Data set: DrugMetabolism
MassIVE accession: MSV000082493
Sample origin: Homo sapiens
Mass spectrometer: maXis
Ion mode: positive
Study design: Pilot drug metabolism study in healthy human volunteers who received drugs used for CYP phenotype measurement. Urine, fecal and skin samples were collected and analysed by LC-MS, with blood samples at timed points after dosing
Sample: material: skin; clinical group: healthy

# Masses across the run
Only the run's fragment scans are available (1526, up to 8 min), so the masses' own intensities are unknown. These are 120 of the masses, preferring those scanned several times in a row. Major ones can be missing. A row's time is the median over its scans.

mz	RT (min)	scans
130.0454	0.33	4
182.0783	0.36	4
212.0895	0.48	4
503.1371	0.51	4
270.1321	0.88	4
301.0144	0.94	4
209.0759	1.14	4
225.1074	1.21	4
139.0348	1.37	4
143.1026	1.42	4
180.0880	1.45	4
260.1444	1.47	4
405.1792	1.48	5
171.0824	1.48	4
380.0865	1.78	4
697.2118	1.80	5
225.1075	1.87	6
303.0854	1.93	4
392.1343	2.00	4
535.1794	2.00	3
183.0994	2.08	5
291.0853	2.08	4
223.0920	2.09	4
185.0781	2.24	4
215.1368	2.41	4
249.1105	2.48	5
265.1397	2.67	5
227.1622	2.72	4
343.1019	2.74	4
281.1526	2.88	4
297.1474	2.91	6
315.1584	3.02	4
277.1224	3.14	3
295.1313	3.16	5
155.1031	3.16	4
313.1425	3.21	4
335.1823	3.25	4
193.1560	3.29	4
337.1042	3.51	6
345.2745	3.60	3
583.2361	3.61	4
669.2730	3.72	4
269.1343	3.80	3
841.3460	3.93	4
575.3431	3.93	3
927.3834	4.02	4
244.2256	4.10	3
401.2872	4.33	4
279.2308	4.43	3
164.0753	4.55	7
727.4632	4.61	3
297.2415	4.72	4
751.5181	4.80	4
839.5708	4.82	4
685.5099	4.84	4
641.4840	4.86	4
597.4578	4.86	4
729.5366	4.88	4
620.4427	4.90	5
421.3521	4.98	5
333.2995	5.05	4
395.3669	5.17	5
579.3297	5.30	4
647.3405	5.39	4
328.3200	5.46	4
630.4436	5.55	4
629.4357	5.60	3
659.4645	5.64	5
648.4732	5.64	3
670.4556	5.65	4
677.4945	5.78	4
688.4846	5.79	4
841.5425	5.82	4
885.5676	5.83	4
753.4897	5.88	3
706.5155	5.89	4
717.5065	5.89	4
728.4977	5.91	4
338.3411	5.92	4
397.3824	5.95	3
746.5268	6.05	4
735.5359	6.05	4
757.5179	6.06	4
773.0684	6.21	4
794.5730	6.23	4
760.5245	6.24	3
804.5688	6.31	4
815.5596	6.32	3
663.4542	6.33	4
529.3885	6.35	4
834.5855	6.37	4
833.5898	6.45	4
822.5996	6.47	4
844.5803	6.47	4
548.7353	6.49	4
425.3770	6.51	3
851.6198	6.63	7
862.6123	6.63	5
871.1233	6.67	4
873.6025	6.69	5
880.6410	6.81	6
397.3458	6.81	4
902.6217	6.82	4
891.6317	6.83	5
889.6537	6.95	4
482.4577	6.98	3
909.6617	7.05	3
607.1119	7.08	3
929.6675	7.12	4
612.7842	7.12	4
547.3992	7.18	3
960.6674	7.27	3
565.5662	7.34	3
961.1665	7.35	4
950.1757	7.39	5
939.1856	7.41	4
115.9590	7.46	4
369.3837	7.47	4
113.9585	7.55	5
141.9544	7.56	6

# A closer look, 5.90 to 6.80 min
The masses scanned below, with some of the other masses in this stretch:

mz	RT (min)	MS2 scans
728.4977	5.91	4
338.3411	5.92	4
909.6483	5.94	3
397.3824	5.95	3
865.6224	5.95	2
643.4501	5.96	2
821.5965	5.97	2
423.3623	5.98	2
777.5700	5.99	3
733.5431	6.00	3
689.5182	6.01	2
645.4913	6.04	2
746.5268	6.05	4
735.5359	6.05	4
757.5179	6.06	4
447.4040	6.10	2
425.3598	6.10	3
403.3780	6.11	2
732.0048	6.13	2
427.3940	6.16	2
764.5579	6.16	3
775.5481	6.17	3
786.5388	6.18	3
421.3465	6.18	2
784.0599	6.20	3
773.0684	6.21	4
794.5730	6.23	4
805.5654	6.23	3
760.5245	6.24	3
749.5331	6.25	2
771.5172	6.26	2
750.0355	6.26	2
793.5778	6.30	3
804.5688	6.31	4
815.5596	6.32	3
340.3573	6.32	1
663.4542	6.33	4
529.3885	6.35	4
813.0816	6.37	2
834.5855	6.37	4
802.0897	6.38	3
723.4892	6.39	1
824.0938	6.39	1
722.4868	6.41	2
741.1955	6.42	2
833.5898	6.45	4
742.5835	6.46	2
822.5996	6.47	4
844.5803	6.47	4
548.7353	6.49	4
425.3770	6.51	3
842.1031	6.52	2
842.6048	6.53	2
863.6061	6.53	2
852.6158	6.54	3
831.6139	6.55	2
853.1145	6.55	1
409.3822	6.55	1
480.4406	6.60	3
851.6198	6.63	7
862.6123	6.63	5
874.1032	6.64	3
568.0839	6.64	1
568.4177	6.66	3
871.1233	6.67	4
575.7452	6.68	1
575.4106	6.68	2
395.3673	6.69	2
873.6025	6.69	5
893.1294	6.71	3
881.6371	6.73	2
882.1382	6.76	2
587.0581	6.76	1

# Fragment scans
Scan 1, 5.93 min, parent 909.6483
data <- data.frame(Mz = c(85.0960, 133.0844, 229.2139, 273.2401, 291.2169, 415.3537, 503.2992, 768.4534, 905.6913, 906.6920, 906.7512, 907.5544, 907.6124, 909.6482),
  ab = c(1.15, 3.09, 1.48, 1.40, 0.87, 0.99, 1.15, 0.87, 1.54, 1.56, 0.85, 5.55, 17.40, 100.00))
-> Ion formula probably C46H94NaO15+. Another ion of the same compound would help confirm this.

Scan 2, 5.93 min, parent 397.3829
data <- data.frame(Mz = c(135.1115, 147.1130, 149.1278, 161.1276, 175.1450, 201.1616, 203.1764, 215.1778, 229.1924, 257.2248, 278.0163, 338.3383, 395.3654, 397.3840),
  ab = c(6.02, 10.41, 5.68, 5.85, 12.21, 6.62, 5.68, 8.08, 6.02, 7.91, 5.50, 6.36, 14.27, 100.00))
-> Ion formula probably C29H49+. This scan alone may not settle the call.

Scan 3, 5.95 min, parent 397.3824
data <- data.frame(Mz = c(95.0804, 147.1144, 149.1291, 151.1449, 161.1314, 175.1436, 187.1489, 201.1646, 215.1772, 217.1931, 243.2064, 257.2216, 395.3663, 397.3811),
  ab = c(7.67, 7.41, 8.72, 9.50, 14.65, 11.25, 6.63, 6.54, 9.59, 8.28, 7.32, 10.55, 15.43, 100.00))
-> Ion formula C29H49+; adduct and structure open.

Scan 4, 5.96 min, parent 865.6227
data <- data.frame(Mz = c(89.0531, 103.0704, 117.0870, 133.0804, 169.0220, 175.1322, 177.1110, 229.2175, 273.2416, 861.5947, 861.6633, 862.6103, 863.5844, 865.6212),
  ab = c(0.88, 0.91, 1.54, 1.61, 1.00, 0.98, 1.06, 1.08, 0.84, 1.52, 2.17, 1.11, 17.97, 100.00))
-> Ion formula probably C44H90NaO14+. Another ion of the same compound would help confirm this.

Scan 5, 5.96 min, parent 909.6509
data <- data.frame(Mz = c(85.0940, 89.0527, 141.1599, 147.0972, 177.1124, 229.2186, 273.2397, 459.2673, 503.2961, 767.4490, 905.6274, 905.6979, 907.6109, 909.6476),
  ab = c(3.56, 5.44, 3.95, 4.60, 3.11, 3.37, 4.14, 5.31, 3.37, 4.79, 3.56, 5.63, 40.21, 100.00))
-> Ion formula probably C46H94NaO15+. Another ion of the same compound would help confirm this.

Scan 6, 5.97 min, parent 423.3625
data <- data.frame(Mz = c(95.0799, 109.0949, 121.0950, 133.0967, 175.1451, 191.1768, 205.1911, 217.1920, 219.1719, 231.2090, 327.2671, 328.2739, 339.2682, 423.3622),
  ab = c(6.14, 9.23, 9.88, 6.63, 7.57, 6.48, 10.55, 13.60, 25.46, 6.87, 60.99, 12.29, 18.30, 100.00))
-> Likely formula C30H46O ([M+H]+, ion C30H47O+). Confidence 0.85.
Peaks:
423.3622 precursor
339.2682 C24H35O+
327.2671 C23H35O+
231.2090 C17H27+
219.1719 C15H23O+
217.1920 C16H25+
191.1768 C14H23+

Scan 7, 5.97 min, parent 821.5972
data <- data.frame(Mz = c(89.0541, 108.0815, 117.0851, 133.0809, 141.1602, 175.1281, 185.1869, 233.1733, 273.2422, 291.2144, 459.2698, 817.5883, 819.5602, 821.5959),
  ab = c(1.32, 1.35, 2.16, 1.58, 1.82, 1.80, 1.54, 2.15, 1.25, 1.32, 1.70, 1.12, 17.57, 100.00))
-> Ion formula probably C42H86NaO13+. Another ion of the same compound would help confirm this.

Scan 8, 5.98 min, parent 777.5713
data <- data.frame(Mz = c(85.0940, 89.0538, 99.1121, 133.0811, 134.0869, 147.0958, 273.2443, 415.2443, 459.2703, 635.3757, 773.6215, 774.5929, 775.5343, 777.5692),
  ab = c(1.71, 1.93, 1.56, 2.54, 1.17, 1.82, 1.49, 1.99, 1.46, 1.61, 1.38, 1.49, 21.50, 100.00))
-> Ion formula probably C40H82NaO12+. Another ion of the same compound would help confirm this.

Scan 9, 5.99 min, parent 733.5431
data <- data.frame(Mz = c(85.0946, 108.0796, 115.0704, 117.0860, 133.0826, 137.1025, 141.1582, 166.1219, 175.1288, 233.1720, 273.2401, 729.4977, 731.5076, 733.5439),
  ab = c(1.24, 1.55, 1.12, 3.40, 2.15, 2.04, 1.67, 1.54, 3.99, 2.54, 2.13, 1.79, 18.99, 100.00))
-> Ion formula C38H78NaO11+; adduct and structure open. Another ion of the same compound would help confirm this.

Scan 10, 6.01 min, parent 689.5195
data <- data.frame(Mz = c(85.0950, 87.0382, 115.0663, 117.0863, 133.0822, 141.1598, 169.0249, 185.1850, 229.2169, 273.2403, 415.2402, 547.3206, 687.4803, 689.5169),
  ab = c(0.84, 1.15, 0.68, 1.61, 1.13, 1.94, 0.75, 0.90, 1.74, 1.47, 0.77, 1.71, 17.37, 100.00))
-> Ion formula probably C36H74NaO10+. Another ion of the same compound would help confirm this.

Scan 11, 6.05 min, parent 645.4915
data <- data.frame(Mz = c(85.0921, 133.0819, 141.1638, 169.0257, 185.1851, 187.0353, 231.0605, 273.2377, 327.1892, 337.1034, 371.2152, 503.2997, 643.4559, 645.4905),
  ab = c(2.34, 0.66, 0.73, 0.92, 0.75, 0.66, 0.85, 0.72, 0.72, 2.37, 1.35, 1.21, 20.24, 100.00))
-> Ion formula probably C34H70NaO9+. Another ion of the same compound would help confirm this.

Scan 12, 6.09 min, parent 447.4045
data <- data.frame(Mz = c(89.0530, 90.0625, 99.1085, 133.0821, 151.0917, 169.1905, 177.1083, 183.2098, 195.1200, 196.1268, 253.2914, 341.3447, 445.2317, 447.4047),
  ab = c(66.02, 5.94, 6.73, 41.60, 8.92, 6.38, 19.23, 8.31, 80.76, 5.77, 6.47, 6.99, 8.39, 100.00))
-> Likely formula C26H54O5 ([M+H]+, ion C26H55O5+).

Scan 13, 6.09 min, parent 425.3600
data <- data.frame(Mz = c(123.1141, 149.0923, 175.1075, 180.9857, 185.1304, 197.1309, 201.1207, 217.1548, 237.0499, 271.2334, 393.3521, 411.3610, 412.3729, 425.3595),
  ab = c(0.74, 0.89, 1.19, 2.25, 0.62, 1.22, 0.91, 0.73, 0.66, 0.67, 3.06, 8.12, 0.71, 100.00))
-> Ion formula probably C24H50NaO4+. Another ion of the same compound would help confirm this.

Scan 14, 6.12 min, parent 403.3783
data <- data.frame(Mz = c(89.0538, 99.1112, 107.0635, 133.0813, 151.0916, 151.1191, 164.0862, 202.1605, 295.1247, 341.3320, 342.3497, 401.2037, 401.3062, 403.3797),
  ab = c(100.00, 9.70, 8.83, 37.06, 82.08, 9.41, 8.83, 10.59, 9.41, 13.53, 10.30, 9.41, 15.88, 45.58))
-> Ion formula probably C24H51O4+. This scan alone may not settle the call. Some main peaks are unassigned, so the spectrum may be mixed.

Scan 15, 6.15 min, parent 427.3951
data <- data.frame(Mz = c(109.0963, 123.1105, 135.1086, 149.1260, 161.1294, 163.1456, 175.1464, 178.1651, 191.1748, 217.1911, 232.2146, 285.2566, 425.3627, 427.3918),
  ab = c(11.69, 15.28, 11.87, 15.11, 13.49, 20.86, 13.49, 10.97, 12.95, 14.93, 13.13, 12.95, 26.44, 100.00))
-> Ion formula C30H51O+; adduct and structure open. This scan alone may not settle the call. Some main peaks are unassigned, so the spectrum may be mixed.

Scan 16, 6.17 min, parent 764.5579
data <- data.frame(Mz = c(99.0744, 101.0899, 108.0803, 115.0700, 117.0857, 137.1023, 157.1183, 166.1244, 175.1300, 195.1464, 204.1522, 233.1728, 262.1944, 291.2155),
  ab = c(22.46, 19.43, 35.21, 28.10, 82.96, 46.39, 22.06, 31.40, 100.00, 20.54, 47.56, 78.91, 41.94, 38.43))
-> Ion formula probably C42H79NNaO9+. Another ion of the same compound would help confirm this. Some main peaks are unassigned, so the spectrum may be mixed.

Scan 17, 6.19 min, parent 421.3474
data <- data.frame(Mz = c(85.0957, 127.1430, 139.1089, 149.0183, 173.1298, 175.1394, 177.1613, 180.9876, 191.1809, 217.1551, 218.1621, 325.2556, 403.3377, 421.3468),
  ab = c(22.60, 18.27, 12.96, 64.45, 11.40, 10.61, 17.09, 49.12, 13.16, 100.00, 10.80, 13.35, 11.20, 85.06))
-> Ion formula probably C30H45O+. This scan alone may not settle the call. Some main peaks are unassigned, so the spectrum may be mixed.

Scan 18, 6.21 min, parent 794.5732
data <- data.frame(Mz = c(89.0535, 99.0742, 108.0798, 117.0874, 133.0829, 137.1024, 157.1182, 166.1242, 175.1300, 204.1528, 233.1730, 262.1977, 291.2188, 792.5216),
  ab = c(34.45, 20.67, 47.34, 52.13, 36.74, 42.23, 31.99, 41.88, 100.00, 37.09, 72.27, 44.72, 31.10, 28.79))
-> Ion formula probably C43H82NNaO8P+. Another ion of the same compound would help confirm this.

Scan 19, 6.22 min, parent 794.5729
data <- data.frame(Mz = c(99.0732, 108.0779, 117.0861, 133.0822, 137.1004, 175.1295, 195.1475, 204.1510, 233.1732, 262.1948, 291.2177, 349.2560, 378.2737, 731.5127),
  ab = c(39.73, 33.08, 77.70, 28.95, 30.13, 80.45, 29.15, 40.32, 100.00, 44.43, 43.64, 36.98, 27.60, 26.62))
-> Ion formula probably C43H82NNaO8P+. Another ion of the same compound would help confirm this.

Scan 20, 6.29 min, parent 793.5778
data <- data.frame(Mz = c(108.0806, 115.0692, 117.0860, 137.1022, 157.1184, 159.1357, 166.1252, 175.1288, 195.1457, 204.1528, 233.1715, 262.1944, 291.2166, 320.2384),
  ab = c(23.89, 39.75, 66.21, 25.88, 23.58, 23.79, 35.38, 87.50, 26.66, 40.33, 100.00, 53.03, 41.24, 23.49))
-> Ion formula probably C44H83NaO8P+. Another ion of the same compound would help confirm this. Some main peaks are unassigned, so the spectrum may be mixed.

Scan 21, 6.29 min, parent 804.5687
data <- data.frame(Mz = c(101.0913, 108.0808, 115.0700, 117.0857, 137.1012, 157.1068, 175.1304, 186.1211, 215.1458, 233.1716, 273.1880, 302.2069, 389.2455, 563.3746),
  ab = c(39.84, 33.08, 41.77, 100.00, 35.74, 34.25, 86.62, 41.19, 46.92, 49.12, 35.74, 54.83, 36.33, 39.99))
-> Ion formula probably C45H79N3O7P+. Another ion of the same compound would help confirm this.

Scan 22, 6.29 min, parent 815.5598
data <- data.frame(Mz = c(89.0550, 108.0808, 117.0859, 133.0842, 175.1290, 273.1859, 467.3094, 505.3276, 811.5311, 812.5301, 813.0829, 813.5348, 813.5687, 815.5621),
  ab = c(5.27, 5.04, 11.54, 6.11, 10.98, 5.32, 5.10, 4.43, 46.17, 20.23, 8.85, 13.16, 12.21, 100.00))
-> Ion formula probably C46H81NaO8P+. Another ion of the same compound would help confirm this.

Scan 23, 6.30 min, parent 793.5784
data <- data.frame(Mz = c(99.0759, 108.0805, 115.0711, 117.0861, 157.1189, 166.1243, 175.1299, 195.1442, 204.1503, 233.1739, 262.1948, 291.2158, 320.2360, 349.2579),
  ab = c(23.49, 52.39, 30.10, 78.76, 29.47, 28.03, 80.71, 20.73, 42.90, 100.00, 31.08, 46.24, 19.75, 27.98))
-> Ion formula probably C44H83NaO8P+. Another ion of the same compound would help confirm this. Some main peaks are unassigned, so the spectrum may be mixed.

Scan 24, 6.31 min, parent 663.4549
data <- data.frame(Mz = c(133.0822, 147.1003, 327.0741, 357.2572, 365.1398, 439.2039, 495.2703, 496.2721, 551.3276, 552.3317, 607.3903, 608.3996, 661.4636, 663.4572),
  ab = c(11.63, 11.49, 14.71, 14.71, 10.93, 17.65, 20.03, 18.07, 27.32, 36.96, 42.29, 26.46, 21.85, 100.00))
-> Tentatively Tris(2,4-di-tert-butylphenyl)phosphate, CC(C)(C)c1ccc(OP(=O)(Oc2ccc(C(C)(C)C)cc2C(C)(C)C)Oc2ccc(C(C)(C)C)cc2C(C)(C)C)c(C(C)(C)C)c1 or a related isomer (C42H63O4P, [M+H]+). Confidence 0.58.
Peaks:
663.4572 precursor
607.3903 C38H56O4P+
551.3276 C34H48O4P+
439.2039 C26H32O4P+
327.0741 C18H16O4P+
Candidates for C42H63O4P [M+H]+, with the chance of each:
Tris(2,4-di-tert-butylphenyl)phosphate, CC(C)(C)c1ccc(OP(=O)(Oc2ccc(C(C)(C)C)cc2C(C)(C)C)Oc2ccc(C(C)(C)C)cc2C(C)(C)C)c(C(C)(C)C)c1 (0.44)
tris(2,6-ditert-butylphenyl) phosphate, CC(C)(C)c1cccc(C(C)(C)C)c1OP(=O)(Oc1c(C(C)(C)C)cccc1C(C)(C)C)Oc1c(C(C)(C)C)cccc1C(C)(C)C (0.06)
other (0.50)

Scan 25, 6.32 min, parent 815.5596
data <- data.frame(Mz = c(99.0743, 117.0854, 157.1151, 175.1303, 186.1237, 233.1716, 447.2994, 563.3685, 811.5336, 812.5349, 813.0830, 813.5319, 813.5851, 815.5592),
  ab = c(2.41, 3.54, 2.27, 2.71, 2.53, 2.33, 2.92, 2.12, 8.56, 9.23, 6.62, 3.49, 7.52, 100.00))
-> Ion formula probably C46H81NaO8P+. Another ion of the same compound would help confirm this.

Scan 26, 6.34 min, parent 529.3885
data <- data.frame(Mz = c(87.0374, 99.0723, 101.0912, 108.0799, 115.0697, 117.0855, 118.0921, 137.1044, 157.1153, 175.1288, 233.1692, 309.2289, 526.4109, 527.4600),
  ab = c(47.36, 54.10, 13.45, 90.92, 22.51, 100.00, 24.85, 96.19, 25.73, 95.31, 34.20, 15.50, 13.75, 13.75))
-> Ion formula probably C33H53O5+. Another ion of the same compound would help confirm this. Some main peaks are unassigned, so the spectrum may be mixed.

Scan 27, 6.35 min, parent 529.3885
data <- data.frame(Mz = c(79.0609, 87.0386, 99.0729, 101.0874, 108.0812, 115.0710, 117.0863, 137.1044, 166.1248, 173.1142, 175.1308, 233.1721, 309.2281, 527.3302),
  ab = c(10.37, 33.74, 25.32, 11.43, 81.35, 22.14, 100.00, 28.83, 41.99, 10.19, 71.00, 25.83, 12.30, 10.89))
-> Ion formula probably C33H53O5+. Another ion of the same compound would help confirm this. Some main peaks are unassigned, so the spectrum may be mixed.

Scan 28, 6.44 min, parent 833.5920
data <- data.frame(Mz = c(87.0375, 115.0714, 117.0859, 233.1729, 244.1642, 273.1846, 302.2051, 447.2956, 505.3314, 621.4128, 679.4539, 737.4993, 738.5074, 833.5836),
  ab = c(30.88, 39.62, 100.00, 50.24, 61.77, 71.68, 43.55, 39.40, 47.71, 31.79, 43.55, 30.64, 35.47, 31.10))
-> Ion formula probably C48H83NO8P+. The selected precursor is its M+1 isotope peak. Confidence 0.67.

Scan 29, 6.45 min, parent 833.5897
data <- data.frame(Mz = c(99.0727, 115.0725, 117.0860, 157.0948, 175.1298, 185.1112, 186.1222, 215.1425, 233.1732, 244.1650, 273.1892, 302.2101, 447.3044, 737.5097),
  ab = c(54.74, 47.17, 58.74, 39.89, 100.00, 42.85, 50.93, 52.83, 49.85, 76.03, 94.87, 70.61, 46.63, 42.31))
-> Ion formula probably C48H83NO8P+. The selected precursor is its M+1 isotope peak.

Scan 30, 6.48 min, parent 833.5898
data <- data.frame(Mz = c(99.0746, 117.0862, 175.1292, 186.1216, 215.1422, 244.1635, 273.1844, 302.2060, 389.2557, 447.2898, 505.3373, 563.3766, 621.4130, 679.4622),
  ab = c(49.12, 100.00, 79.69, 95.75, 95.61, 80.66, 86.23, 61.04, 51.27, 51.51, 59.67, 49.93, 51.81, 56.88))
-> Ion formula probably C48H83NO8P+. The selected precursor is its M+1 isotope peak. Confidence 0.61.

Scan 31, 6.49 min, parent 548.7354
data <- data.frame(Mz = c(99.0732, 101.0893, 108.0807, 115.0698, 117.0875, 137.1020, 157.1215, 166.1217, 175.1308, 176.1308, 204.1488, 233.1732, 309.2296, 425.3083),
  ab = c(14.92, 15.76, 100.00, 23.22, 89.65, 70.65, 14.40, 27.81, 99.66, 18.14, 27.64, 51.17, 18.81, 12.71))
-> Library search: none. Formula: undetermined. Fragments with one fitting formula: 108.0807 C7H10N+.

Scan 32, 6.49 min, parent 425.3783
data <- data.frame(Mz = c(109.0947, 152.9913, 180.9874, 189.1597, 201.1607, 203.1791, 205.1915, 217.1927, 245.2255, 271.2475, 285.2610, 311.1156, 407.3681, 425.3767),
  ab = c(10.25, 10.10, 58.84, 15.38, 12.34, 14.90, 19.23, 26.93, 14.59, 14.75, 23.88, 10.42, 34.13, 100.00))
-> Ion formula probably C30H49O+.

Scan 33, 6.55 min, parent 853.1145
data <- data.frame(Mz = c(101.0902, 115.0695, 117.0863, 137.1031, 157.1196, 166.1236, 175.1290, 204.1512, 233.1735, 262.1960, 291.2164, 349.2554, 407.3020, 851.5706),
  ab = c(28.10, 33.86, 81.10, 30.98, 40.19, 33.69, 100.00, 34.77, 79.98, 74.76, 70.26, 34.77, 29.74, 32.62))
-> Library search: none. Formula: undetermined. Fragments with one fitting formula: 166.1236 C10H16NO+.

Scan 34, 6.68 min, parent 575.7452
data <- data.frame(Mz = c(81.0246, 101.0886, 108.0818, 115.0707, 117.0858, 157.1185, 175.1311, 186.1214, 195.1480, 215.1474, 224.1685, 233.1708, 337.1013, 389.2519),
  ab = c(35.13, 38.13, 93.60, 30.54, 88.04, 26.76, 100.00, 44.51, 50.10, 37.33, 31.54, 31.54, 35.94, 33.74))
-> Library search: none. Formula: undetermined. Fragments with one fitting formula: 108.0818 C7H10N+.

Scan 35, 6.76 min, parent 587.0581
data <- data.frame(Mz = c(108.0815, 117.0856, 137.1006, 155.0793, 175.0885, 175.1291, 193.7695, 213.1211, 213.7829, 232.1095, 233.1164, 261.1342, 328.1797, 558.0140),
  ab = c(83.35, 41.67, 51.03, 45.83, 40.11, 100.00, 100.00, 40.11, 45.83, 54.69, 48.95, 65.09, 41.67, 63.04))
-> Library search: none. Formula: undetermined. Fragments with one fitting formula: 108.0815 C7H10N+.

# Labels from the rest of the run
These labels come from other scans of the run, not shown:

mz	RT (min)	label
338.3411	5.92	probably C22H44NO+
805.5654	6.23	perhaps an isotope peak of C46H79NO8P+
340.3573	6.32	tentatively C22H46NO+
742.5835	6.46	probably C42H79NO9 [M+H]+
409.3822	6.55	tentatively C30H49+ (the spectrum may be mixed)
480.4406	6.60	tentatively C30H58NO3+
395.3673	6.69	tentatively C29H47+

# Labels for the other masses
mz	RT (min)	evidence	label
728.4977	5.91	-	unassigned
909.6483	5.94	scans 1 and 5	tentatively C46H94NaO15+
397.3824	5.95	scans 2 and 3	tentatively C29H49+
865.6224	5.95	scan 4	tentatively C44H90NaO14+
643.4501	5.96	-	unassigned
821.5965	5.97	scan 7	tentatively C42H86NaO13+
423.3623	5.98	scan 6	probably C30H46O [M+H]+
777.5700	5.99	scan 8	tentatively C40H82NaO12+
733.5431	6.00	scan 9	probably C38H78NaO11+
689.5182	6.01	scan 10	tentatively C36H74NaO10+
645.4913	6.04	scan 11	tentatively C34H70NaO9+
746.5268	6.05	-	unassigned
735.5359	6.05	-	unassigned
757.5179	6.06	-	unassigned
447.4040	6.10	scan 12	probably C26H54O5 [M+H]+
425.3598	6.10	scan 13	tentatively C24H50NaO4+
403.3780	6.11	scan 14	tentatively C24H51O4+ (the spectrum may be mixed)
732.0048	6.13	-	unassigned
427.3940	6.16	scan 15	probably C30H51O+ (the spectrum may be mixed)
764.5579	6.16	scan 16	tentatively C42H79NNaO9+ (the spectrum may be mixed)
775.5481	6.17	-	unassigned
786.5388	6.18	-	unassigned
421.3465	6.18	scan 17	tentatively C30H45O+ (the spectrum may be mixed)
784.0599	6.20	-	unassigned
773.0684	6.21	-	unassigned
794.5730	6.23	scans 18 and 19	tentatively C43H82NNaO8P+
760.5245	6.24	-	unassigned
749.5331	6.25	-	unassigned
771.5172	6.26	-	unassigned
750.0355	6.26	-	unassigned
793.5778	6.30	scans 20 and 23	tentatively C44H83NaO8P+ (the spectrum may be mixed)
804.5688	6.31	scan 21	tentatively C45H79N3O7P+
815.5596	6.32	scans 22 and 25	tentatively C46H81NaO8P+
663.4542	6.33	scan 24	tentatively Tris(2,4-di-tert-butylphenyl)phosphate or an isomer, C42H63O4P [M+H]+, usually a lab contaminant
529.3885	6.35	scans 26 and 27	tentatively C33H53O5+ (the spectrum may be mixed)
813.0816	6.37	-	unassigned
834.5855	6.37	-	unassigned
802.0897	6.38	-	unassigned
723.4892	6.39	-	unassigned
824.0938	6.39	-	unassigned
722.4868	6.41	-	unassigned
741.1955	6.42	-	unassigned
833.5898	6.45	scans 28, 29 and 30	perhaps an isotope peak of C48H83NO8P+
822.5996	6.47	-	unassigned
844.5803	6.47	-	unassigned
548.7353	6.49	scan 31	unassigned
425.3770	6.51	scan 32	tentatively C30H49O+
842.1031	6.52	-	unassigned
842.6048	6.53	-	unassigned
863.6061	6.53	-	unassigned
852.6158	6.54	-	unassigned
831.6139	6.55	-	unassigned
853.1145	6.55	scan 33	unassigned
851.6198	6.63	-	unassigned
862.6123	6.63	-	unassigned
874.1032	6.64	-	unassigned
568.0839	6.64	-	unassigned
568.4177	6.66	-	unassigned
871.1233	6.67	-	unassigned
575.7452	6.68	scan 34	unassigned
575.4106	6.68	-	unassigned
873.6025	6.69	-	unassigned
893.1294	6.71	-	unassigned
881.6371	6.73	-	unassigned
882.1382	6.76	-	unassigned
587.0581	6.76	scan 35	unassigned